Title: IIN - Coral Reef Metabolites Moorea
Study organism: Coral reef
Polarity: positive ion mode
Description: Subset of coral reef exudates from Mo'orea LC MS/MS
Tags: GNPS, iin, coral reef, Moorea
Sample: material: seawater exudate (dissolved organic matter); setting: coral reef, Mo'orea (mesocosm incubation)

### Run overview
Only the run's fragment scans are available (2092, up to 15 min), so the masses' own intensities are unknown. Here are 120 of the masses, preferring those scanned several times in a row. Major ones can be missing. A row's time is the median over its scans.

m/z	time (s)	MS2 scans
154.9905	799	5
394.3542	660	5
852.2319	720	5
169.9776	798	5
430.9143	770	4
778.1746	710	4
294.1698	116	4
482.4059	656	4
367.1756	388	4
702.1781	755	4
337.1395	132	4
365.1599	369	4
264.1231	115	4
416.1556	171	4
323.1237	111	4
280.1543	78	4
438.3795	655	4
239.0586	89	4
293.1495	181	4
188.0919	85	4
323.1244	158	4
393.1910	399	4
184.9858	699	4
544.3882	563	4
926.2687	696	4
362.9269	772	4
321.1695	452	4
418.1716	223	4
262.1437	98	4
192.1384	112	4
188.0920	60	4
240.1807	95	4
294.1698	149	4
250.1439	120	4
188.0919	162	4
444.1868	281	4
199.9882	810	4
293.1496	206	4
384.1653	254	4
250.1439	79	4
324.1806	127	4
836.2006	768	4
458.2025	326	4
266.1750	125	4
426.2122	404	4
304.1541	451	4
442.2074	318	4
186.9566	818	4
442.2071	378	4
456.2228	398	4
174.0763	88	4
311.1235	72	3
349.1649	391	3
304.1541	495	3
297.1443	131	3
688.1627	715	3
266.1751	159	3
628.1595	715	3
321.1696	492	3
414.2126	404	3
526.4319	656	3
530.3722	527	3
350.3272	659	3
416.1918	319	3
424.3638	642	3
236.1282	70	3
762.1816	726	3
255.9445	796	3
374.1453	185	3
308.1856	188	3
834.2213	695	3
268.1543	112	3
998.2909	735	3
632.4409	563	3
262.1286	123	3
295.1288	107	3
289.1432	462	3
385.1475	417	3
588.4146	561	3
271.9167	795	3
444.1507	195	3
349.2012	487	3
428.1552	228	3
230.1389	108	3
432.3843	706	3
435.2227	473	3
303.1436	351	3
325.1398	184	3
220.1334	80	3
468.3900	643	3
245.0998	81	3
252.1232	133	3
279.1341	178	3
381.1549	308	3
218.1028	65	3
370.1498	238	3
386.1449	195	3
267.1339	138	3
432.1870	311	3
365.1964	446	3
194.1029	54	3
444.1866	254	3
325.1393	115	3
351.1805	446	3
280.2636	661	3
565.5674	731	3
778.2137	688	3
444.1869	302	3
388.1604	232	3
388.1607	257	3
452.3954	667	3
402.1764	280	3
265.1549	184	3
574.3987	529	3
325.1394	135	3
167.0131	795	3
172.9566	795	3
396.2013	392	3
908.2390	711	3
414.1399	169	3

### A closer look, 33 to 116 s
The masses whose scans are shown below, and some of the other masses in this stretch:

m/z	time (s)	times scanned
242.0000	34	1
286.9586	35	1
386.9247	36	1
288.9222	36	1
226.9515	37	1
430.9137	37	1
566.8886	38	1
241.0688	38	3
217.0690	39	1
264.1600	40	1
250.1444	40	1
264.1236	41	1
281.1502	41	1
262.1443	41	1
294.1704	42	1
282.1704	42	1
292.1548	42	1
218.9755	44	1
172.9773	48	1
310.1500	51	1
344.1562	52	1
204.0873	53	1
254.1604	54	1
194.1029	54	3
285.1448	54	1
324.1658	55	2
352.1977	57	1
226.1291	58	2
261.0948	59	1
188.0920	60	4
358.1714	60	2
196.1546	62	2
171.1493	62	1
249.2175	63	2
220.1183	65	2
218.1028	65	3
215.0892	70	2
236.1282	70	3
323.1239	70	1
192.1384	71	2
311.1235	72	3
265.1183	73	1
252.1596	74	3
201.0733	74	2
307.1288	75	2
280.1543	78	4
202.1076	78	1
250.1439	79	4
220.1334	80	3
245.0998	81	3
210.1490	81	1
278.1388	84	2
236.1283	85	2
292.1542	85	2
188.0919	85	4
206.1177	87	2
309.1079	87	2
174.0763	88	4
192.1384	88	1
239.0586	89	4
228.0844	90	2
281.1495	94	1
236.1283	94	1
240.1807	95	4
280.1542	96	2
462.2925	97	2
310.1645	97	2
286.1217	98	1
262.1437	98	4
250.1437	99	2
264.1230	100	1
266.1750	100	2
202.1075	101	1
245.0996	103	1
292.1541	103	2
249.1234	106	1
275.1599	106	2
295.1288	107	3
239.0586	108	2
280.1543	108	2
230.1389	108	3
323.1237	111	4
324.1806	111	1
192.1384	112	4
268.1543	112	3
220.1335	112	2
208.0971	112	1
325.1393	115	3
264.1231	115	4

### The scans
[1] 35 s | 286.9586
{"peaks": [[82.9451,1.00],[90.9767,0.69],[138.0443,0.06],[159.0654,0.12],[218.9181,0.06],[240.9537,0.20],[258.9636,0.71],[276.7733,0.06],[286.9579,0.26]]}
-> Likely inorganic or metal-containing ion. (p = 0.80)

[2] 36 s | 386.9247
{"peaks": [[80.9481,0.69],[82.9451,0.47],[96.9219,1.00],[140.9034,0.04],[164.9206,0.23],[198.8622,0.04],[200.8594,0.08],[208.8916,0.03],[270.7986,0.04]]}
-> Likely inorganic or metal-containing ion. (p = 0.80)

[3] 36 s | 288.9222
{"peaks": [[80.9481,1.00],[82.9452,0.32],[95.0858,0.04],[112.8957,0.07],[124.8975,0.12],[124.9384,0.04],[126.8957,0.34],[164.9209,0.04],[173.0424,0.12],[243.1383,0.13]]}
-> Likely inorganic or metal-containing ion. (p = 0.80)

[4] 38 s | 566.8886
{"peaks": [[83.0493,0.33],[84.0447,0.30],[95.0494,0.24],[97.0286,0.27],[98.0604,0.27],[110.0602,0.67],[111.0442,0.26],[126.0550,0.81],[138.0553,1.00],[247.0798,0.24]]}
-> By mass alone: 138.0553 C7H8NO2+, 126.0550 C6H8NO2+, 111.0442 C6H7O2+, 110.0602 C6H8NO+, 98.0604 C5H8NO+, 97.0286 C5H5O2+, 95.0494 C6H7O+, 84.0447 C4H6NO+, 83.0493 C5H7O+. No formula scored well. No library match.

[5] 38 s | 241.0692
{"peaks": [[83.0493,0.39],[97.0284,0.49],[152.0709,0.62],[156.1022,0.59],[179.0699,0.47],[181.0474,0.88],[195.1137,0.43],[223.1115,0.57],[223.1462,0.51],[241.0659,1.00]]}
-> Mass differences fit C2H4O2 to 181.0474. By mass alone: 97.0284 C5H5O2+, 83.0493 C5H7O+. No formula scored well. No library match.

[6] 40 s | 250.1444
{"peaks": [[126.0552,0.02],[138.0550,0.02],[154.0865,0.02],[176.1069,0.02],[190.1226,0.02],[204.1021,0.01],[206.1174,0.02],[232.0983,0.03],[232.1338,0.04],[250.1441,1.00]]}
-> Composition C14H20NO3+; not identified further. (p = 0.95).
Assigned peaks:
- 250.1441 = C14H20NO3+ precursor
- 232.1338 = C14H18NO2+ loss of H2O
- 206.1174 = C12H16NO2+ loss of C2H4O
- 204.1021 = C12H14NO2+ loss of C2H6O
- 190.1226 = C12H16NO+ loss of C2H4O2
- 176.1069 = C11H14NO+ loss of C3H6O2
- 154.0865 = C8H12NO2+ loss of C6H8O
- 138.0550 = C7H8NO2+ loss of C7H12O
- 126.0552 = C6H8NO2+ loss of C8H12O

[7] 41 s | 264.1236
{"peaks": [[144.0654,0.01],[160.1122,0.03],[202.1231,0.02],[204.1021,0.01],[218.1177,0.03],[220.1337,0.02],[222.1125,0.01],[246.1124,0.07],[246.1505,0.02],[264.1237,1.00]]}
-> Composition C14H18NO4+; not identified further. (p = 1.00).
Assigned peaks:
- 264.1237 = C14H18NO4+ precursor
- 246.1124 = C14H16NO3+ loss of H2O
- 222.1125 = C12H16NO3+ loss of C2H2O
- 220.1337 = C13H18NO2+ loss of CO2
- 218.1177 = C13H16NO2+ loss of CH2O2
- 204.1021 = C12H14NO2+ loss of C2H4O2
- 202.1231 = C13H16NO+ loss of CH2O3
- 160.1122 = C11H14N+ loss of C3H4O4
- 144.0654 = C6H10NO3+ loss of C8H8O

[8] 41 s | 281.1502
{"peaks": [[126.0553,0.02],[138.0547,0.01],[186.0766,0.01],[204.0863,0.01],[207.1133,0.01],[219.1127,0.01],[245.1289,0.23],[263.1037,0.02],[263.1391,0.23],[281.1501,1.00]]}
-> Ion formula probably C14H21N2O4+. (p = 0.76).
Assigned peaks:
- 281.1501 = C14H21N2O4+ precursor
- 263.1391 = C14H19N2O3+ loss of H2O
- 245.1289 = C14H17N2O2+ loss of 2 H2O
- 186.0766 = C8H12NO4+ loss of C6H9N
- 138.0547 = C7H8NO2+ loss of C7H13NO2
- 126.0553 = C6H8NO2+ loss of C8H13NO2

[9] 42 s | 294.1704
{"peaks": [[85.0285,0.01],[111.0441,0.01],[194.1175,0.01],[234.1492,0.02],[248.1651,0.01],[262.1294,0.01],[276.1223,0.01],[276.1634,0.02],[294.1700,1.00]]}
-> Composition C16H24NO4+; not identified further. (p = 0.99).
Assigned peaks:
- 294.1700 = C16H24NO4+ precursor
- 248.1651 = C15H22NO2+ loss of CH2O2
- 234.1492 = C14H20NO2+ loss of C2H4O2
- 194.1175 = C11H16NO2+ loss of C5H8O2
- 111.0441 = C6H7O2+ loss of C10H17NO2
- 85.0285 = C4H5O2+

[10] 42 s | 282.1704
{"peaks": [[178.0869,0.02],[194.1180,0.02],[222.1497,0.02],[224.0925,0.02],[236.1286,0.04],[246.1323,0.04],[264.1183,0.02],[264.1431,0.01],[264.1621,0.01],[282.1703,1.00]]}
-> Ion formula probably C15H24NO4+. (p = 0.77).
Assigned peaks:
- 282.1703 = C15H24NO4+ precursor
- 236.1286 = C13H18NO3+ loss of C2H6O
- 224.0925 = C11H14NO4+ loss of C4H10
- 222.1497 = C13H20NO2+ loss of C2H4O2
- 194.1180 = C11H16NO2+ loss of C4H8O2
- 178.0869 = C10H12NO2+ loss of C5H12O2

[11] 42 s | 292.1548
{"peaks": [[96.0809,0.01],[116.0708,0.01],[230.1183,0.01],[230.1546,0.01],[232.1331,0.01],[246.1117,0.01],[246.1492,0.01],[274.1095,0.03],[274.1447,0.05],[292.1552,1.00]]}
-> Likely formula C16H21NO4 ([M+H]+, ion C16H22NO4+). (p = 0.89).
Structure candidates for C16H21NO4 [M+H]+, most likely first:
- 0.18 O=C1CC2CC3C(=O)C4(O)N5CCCC13C4(C2)C(O)CC5
- 0.12 O=C1C=C2C(O)(CCCN3CCC4=CCC(O)CC423)CO1
- 0.70 something else
Assigned peaks:
- 292.1552 = C16H22NO4+ precursor
- 274.1447 = C16H20NO3+ loss of H2O
- 246.1492 = C15H20NO2+ loss of CH2O2
- 246.1117 = C14H16NO3+ loss of C2H6O
- 232.1331 = C14H18NO2+ loss of C2H4O2
- 230.1546 = C15H20NO+ loss of CH2O3
- 230.1183 = C14H16NO2+ loss of C2H6O2
- 116.0708 = C5H10NO2+ loss of C11H12O2
- 96.0809 = C6H10N+ loss of C10H12O4

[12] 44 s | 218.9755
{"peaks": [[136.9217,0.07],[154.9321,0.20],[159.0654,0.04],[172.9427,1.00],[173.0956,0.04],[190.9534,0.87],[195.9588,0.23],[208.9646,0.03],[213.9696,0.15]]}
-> Likely inorganic or metal-containing ion. (p = 0.80)

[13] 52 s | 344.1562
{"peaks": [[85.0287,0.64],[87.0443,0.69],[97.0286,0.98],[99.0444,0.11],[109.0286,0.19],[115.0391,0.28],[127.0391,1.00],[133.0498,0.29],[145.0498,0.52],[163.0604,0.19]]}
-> Likely formula C12H22O10 ([M+NH4]+, ion C12H26NO10+). (p = 1.00). Likely class: Organooxygen compounds.
Assigned peaks:
- 163.0604 = C6H11O5+ loss of C6H15NO5
- 145.0498 = C6H9O4+
- 133.0498 = C5H9O4+
- 127.0391 = C6H7O3+
- 115.0391 = C5H7O3+
- 109.0286 = C6H5O2+
- 99.0444 = C5H7O2+
- 97.0286 = C5H5O2+
- 87.0443 = C4H7O2+
- 85.0287 = C4H5O2+

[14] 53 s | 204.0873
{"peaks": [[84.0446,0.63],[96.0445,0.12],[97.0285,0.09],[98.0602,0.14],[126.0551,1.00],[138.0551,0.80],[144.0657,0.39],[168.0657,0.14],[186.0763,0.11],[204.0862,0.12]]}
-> Composition C8H14NO5+; not identified further. (p = 1.00). Likely class: Organooxygen compounds.
Assigned peaks:
- 204.0862 = C8H14NO5+ precursor
- 186.0763 = C8H12NO4+ loss of H2O
- 168.0657 = C8H10NO3+ loss of 2 H2O
- 144.0657 = C6H10NO3+ loss of C2H4O2
- 138.0551 = C7H8NO2+
- 126.0551 = C6H8NO2+ loss of C2H6O3
- 98.0602 = C5H8NO+ loss of C3H6O4
- 97.0285 = C5H5O2+ loss of C3H9NO3
- 96.0445 = C5H6NO+ loss of C3H8O4
- 84.0446 = C4H6NO+ loss of C4H8O4

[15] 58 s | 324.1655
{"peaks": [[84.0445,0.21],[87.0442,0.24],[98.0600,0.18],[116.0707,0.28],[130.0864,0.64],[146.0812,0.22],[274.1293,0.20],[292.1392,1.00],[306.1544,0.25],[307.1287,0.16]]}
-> Composition C13H26NO8+; not identified further. (p = 1.00). Likely class: Organooxygen compounds.
Assigned peaks:
- 306.1544 = C13H24NO7+ loss of H2O
- 292.1392 = C12H22NO7+ loss of CH4O
- 274.1293 = C12H20NO6+
- 146.0812 = C6H12NO3+ loss of C7H14O5
- 130.0864 = C6H12NO2+ loss of C7H14O6
- 116.0707 = C5H10NO2+
- 98.0600 = C5H8NO+
- 87.0442 = C4H7O2+
- 84.0445 = C4H6NO+

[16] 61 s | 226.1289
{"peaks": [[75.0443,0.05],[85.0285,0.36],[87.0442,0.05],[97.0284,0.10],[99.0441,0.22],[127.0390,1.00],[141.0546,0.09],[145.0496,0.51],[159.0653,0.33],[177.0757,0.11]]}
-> Likely formula C8H16O6 ([M+NH4]+, ion C8H20NO6+). (p = 0.99). Likely class: Organooxygen compounds.
Assigned peaks:
- 177.0757 = C7H13O5+
- 159.0653 = C7H11O4+
- 145.0496 = C6H9O4+
- 141.0546 = C7H9O3+
- 127.0390 = C6H7O3+
- 99.0441 = C5H7O2+
- 97.0284 = C5H5O2+
- 87.0442 = C4H7O2+
- 85.0285 = C4H5O2+
- 75.0443 = C3H7O2+ loss of C5H13NO4

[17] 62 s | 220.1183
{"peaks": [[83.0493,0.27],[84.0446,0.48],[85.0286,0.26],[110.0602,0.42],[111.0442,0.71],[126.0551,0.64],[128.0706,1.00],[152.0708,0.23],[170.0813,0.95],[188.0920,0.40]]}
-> Likely formula C9H17NO5 ([M+H]+, ion C9H18NO5+). (p = 0.99). Likely class: Organooxygen compounds.
Assigned peaks:
- 188.0920 = C8H14NO4+ loss of CH4O
- 170.0813 = C8H12NO3+
- 152.0708 = C8H10NO2+
- 128.0706 = C6H10NO2+ loss of C3H8O3
- 126.0551 = C6H8NO2+
- 111.0442 = C6H7O2+
- 110.0602 = C6H8NO+
- 85.0286 = C4H5O2+ loss of C5H13NO3
- 84.0446 = C4H6NO+ loss of C5H12O4
- 83.0493 = C5H7O+ loss of C4H11NO4

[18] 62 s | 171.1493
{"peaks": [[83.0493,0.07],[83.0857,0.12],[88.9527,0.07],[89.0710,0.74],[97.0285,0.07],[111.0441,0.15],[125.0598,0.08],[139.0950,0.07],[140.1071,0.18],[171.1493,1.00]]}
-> Likely formula C9H18N2O ([M+H]+, ion C9H19N2O+). (p = 0.93).
Assigned peaks:
- 171.1493 = C9H19N2O+ precursor
- 140.1071 = C8H14NO+ loss of CH5N
- 89.0710 = C3H9N2O+ loss of C6H10
- 83.0857 = C6H11+ loss of C3H8N2O
- 83.0493 = C5H7O+ loss of C4H12N2

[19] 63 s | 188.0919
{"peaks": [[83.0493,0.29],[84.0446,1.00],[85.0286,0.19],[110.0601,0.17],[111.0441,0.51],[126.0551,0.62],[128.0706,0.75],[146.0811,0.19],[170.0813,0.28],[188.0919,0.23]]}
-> Composition C8H14NO4+; not identified further. (p = 1.00). Likely class: Organooxygen compounds. May be an in-source fragment.
Assigned peaks:
- 188.0919 = C8H14NO4+ precursor
- 170.0813 = C8H12NO3+ loss of H2O
- 146.0811 = C6H12NO3+ loss of C2H2O
- 128.0706 = C6H10NO2+ loss of C2H4O2
- 126.0551 = C6H8NO2+ loss of C2H6O2
- 111.0441 = C6H7O2+ loss of C2H7NO2
- 110.0601 = C6H8NO+ loss of C2H6O3
- 85.0286 = C4H5O2+ loss of C4H9NO2
- 84.0446 = C4H6NO+ loss of C4H8O3
- 83.0493 = C5H7O+ loss of C3H7NO3

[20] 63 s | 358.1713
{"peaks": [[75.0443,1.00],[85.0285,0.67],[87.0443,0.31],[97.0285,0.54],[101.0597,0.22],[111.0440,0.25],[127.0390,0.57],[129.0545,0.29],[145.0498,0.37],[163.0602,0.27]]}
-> Likely formula C13H24O10 ([M+NH4]+, ion C13H28NO10+). (p = 0.99). Likely class: Organooxygen compounds.
Assigned peaks:
- 163.0602 = C6H11O5+ loss of C7H17NO5
- 145.0498 = C6H9O4+
- 129.0545 = C6H9O3+
- 127.0390 = C6H7O3+
- 111.0440 = C6H7O2+
- 101.0597 = C5H9O2+
- 97.0285 = C5H5O2+
- 87.0443 = C4H7O2+
- 85.0285 = C4H5O2+
- 75.0443 = C3H7O2+

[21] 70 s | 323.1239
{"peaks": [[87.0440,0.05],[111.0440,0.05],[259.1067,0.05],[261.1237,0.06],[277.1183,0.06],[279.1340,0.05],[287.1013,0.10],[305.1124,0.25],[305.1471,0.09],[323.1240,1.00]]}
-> Mass differences fit H2O to 305.1124, CO2 to 279.1340, CH2O2 to 277.1183, CH2O2 + H2O to 259.1067. By mass alone: 111.0440 C6H7O2+, 87.0440 C4H7O2+. No formula scored well. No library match.

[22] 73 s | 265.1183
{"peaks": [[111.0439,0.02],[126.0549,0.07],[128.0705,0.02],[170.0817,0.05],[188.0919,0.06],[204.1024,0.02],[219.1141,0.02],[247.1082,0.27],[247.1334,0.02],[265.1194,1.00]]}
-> Composition C13H17N2O4+; not identified further. (p = 1.00).
Assigned peaks:
- 265.1194 = C13H17N2O4+ precursor
- 247.1082 = C13H15N2O3+ loss of H2O
- 204.1024 = C12H14NO2+ loss of CH3NO2
- 188.0919 = C8H14NO4+ loss of C5H3N
- 170.0817 = C8H12NO3+ loss of C5H5NO
- 128.0705 = C6H10NO2+ loss of C7H7NO2
- 126.0549 = C6H8NO2+ loss of C7H9NO2
- 111.0439 = C6H7O2+ loss of C7H10N2O2

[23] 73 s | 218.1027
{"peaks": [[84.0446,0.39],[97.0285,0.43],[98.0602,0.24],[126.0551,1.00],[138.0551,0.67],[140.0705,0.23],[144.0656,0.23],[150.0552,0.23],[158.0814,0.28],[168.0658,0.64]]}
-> Composition C9H16NO5+; not identified further. (p = 1.00).
Assigned peaks:
- 168.0658 = C8H10NO3+
- 158.0814 = C7H12NO3+ loss of C2H4O2
- 150.0552 = C8H8NO2+
- 144.0656 = C6H10NO3+ loss of C3H6O2
- 140.0705 = C7H10NO2+ loss of C2H6O3
- 138.0551 = C7H8NO2+
- 126.0551 = C6H8NO2+ loss of C3H8O3
- 98.0602 = C5H8NO+ loss of C4H8O4
- 97.0285 = C5H5O2+ loss of C4H11NO3
- 84.0446 = C4H6NO+ loss of C5H10O4

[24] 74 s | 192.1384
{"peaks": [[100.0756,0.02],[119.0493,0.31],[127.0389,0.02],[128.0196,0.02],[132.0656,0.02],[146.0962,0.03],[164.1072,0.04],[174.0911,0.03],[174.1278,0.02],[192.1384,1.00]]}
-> Likely formula C12H17NO ([M+H]+, ion C12H18NO+). (p = 0.94). Likely class: Benzene and substituted derivatives.
Structure candidates for C12H17NO [M+H]+, most likely first:
- 0.23 DEET, CCN(CC)C(=O)c1cccc(C)c1
- 0.07 N,N-diethyl-4-methylbenzamide, CCN(CC)C(=O)c1ccc(C)cc1
- 0.05 N,N-diethyl-2-methylbenzamide, CCN(CC)C(=O)c1ccccc1C
- 0.65 something else
Assigned peaks:
- 192.1384 = C12H18NO+ precursor
- 174.1278 = C12H16N+ loss of H2O
- 164.1072 = C10H14NO+ loss of C2H4
- 146.0962 = C10H12N+ loss of C2H6O
- 119.0493 = C8H7O+ loss of C4H11N
- 100.0756 = C5H10NO+ loss of C7H8

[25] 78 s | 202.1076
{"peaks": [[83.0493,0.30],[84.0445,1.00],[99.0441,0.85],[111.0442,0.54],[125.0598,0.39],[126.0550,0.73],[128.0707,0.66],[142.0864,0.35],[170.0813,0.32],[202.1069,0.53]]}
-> Composition C9H16NO4+; not identified further. (p = 1.00).
Assigned peaks:
- 202.1069 = C9H16NO4+ precursor
- 170.0813 = C8H12NO3+ loss of CH4O
- 142.0864 = C7H12NO2+ loss of C2H4O2
- 128.0707 = C6H10NO2+ loss of C3H6O2
- 126.0550 = C6H8NO2+ loss of C3H8O2
- 125.0598 = C7H9O2+ loss of C2H7NO2
- 111.0442 = C6H7O2+ loss of C3H9NO2
- 99.0441 = C5H7O2+ loss of C4H9NO2
- 84.0445 = C4H6NO+ loss of C5H10O3
- 83.0493 = C5H7O+ loss of C4H9NO3

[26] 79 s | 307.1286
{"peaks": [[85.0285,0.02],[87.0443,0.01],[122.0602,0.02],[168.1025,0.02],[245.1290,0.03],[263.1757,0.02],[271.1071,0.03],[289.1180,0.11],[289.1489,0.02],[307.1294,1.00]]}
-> Ion formula probably C15H19N2O5+. (p = 0.81).
Assigned peaks:
- 307.1294 = C15H19N2O5+ precursor
- 289.1180 = C15H17N2O4+ loss of H2O
- 271.1071 = C15H15N2O3+ loss of 2 H2O
- 245.1290 = C14H17N2O2+ loss of CH2O3
- 168.1025 = C9H14NO2+ loss of C6H5NO3
- 122.0602 = C7H8NO+ loss of C8H11NO4
- 87.0443 = C4H7O2+
- 85.0285 = C4H5O2+

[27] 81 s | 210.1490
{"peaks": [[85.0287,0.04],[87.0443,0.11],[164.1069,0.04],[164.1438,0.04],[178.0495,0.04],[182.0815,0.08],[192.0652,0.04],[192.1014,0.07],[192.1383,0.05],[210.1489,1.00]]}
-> Composition C12H20NO2+; not identified further. (p = 1.00).
Assigned peaks:
- 210.1489 = C12H20NO2+ precursor
- 192.1383 = C12H18NO+ loss of H2O
- 164.1438 = C11H18N+ loss of CH2O2
- 164.1069 = C10H14NO+ loss of C2H6O
- 87.0443 = C4H7O2+ loss of C8H13N
- 85.0287 = C4H5O2+ loss of C8H15N

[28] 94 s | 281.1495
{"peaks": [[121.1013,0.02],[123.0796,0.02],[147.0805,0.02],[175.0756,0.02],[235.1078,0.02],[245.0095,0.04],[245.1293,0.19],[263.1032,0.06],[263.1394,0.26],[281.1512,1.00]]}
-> Ion formula probably C14H21N2O4+. (p = 0.54).
Assigned peaks:
- 281.1512 = C14H21N2O4+ precursor
- 263.1394 = C14H19N2O3+ loss of H2O
- 245.1293 = C14H17N2O2+ loss of 2 H2O
- 235.1078 = C12H15N2O3+ loss of C2H6O
- 175.0756 = C11H11O2+ loss of C3H10N2O2
- 147.0805 = C10H11O+ loss of C4H10N2O3
- 123.0796 = C8H11O+ loss of C6H10N2O3
- 121.1013 = C9H13+ loss of C5H8N2O4

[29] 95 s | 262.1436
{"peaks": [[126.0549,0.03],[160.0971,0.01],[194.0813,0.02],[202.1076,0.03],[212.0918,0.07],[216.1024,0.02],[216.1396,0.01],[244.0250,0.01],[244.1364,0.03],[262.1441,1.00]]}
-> Ion formula probably C15H20NO3+. A better scan would help confirm this.

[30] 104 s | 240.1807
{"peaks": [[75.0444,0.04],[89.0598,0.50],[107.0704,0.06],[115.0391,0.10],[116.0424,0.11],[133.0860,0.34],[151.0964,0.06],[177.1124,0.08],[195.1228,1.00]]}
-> Likely formula C10H22O5 ([M+NH4]+, ion C10H26NO5+). (p = 0.93). Likely class: Organooxygen compounds.
Structure candidates for C10H22O5 [M+NH4]+, most likely first:
- 0.43 3,6,9,12-Tetraoxatetradecan-1-ol, CCOCCOCCOCCOCCO
- 0.57 something else
Assigned peaks:
- 195.1228 = C8H19O5+ loss of C2H7N
- 177.1124 = C8H17O4+
- 151.0964 = C6H15O4+ loss of C4H11NO
- 115.0391 = C5H7O3+
- 107.0704 = C4H11O3+ loss of C6H15NO2
- 89.0598 = C4H9O2+

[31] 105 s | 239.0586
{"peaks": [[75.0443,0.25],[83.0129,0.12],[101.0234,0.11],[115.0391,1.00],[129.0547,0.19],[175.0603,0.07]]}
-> Ion formula probably C8H15O6S+. (p = 0.69).
Assigned peaks:
- 175.0603 = C7H11O5+ loss of CH4OS
- 129.0547 = C6H9O3+ loss of C2H6O3S
- 115.0391 = C5H7O3+ loss of C3H8O3S
- 101.0234 = C4H5O3+ loss of C4H10O3S
- 83.0129 = C4H3O2+
- 75.0443 = C3H7O2+ loss of C5H8O4S

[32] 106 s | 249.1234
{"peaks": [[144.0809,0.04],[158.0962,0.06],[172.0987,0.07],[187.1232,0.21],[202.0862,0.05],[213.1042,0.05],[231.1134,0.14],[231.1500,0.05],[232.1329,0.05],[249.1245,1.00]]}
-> Likely formula C13H16N2O3 ([M+H]+, ion C13H17N2O3+). (p = 0.87).
Assigned peaks:
- 249.1245 = C13H17N2O3+ precursor
- 231.1134 = C13H15N2O2+ loss of H2O
- 202.0862 = C12H12NO2+ loss of CH5NO
- 187.1232 = C12H15N2+ loss of CH2O3
- 172.0987 = C11H12N2+•
- 158.0962 = C11H12N+ loss of C2H5NO3
- 144.0809 = C10H10N+ loss of C3H7NO3

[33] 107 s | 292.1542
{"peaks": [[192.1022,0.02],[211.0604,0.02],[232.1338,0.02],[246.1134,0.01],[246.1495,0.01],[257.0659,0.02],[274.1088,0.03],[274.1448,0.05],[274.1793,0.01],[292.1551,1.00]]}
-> Composition C16H22NO4+; not identified further. (p = 0.91).
Assigned peaks:
- 292.1551 = C16H22NO4+ precursor
- 274.1448 = C16H20NO3+ loss of H2O
- 246.1495 = C15H20NO2+ loss of CH2O2
- 246.1134 = C14H16NO3+ loss of C2H6O
- 232.1338 = C14H18NO2+ loss of C2H4O2
- 192.1022 = C11H14NO2+ loss of C5H8O2

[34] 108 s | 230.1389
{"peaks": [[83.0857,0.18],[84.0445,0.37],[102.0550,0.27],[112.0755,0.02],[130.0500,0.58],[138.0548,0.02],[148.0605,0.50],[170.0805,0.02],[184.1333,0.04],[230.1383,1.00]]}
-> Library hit: O=C(O)CCC(NC1CCCCC1)C(=O)O; C11H19NO4; [M+H]+.
Assigned peaks:
- 230.1383 = C11H20NO4+ precursor
- 184.1333 = C10H18NO2+ loss of CH2O2
- 148.0605 = C5H10NO4+ (*NC(CCC(=O)O)C(=O)O)
- 130.0500 = C5H8NO3+ loss of C6H12O
- 102.0550 = C4H8NO2+ loss of C7H12O2
- 84.0445 = C4H6NO+ loss of C7H14O3
- 83.0857 = C6H11+ (*C1CCCCC1)

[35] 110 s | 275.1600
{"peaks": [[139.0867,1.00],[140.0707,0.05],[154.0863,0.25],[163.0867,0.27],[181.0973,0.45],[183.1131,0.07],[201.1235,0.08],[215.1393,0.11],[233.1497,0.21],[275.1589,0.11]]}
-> Composition C12H23N2O5+; not identified further. (p = 0.95).
Assigned peaks:
- 275.1589 = C12H23N2O5+ precursor
- 233.1497 = C10H21N2O4+ loss of C2H2O
- 215.1393 = C10H19N2O3+ loss of C2H4O2
- 201.1235 = C9H17N2O3+ loss of C3H6O2
- 183.1131 = C9H15N2O2+ loss of C3H8O3
- 181.0973 = C9H13N2O2+
- 163.0867 = C9H11N2O+
- 154.0863 = C8H12NO2+ loss of C4H11NO3
- 140.0707 = C7H10NO2+ loss of C5H13NO3
- 139.0867 = C7H11N2O+ loss of C5H12O4

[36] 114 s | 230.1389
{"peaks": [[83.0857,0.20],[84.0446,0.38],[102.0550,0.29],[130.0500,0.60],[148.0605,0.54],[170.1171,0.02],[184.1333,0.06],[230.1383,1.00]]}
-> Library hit: O=C(O)CCC(NC1CCCCC1)C(=O)O; C11H19NO4; [M+H]+.
Assigned peaks:
- 230.1383 = C11H20NO4+ precursor
- 184.1333 = C10H18NO2+ loss of CH2O2
- 148.0605 = C5H10NO4+ (*NC(CCC(=O)O)C(=O)O)
- 130.0500 = C5H8NO3+ loss of C6H12O
- 102.0550 = C4H8NO2+ loss of C7H12O2
- 84.0446 = C4H6NO+ loss of C7H14O3
- 83.0857 = C6H11+ (*C1CCCCC1)

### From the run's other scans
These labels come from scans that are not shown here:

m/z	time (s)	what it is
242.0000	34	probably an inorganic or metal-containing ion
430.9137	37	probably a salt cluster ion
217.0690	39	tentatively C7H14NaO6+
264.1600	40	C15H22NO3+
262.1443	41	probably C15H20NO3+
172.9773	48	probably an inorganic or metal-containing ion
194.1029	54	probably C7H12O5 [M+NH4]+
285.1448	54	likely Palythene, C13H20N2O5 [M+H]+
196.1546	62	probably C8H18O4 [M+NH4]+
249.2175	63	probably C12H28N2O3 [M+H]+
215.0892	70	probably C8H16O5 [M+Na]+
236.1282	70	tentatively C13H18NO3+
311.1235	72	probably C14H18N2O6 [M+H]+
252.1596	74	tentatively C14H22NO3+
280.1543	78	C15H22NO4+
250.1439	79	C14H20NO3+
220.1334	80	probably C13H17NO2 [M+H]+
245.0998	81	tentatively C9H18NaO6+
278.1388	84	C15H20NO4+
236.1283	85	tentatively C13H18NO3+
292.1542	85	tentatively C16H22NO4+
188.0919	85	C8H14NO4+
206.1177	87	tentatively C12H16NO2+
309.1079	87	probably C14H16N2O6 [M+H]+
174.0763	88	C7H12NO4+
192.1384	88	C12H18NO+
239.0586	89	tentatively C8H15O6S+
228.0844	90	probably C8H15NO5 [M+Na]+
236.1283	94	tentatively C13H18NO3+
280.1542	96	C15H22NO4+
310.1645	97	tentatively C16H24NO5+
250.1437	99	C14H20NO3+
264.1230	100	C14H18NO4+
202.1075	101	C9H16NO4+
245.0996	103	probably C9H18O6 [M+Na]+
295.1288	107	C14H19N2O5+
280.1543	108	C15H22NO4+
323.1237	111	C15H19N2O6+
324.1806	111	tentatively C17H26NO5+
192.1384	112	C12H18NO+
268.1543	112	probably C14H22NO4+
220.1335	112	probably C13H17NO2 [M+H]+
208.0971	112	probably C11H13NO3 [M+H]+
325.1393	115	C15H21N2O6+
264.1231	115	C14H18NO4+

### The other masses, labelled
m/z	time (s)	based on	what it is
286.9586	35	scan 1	probably an inorganic or metal-containing ion
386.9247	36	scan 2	probably an inorganic or metal-containing ion
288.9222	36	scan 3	probably an inorganic or metal-containing ion
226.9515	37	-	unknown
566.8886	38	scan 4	unknown
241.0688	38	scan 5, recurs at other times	unknown (perhaps background, or a peak's tail)
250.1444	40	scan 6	C14H20NO3+
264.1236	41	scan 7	C14H18NO4+
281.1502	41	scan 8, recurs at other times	tentatively C14H21N2O4+ (perhaps background, or a peak's tail)
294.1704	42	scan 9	C16H24NO4+
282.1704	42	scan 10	tentatively C15H24NO4+
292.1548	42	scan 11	probably C16H21NO4 [M+H]+
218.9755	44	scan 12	probably an inorganic or metal-containing ion
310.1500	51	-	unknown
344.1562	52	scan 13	probably C12H22O10 [M+NH4]+
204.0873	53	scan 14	C8H14NO5+
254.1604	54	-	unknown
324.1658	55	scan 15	C13H26NO8+
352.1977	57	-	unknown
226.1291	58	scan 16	probably C8H16O6 [M+NH4]+
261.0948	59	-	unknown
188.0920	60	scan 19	C8H14NO4+
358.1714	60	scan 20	probably C13H24O10 [M+NH4]+
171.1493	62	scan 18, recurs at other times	probably C9H18N2O [M+H]+ (perhaps background, or a peak's tail)
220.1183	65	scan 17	probably C9H17NO5 [M+H]+
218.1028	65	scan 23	C9H16NO5+
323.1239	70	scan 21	unknown
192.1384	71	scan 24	probably C12H17NO [M+H]+
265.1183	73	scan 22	C13H17N2O4+
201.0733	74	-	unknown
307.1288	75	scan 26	tentatively C15H19N2O5+
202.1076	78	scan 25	C9H16NO4+
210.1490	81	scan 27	C12H20NO2+
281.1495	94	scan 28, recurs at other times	tentatively C14H21N2O4+ (perhaps background, or a peak's tail)
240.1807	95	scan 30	probably C10H22O5 [M+NH4]+
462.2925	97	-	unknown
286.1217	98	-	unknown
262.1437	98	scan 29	tentatively C15H20NO3+
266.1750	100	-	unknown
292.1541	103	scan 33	C16H22NO4+
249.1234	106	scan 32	probably C13H16N2O3 [M+H]+
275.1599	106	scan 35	C12H23N2O5+
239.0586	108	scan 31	tentatively C8H15O6S+
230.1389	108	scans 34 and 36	putatively O=C(O)CCC(NC1CCCCC1)C(=O)O, C11H19NO4 [M+H]+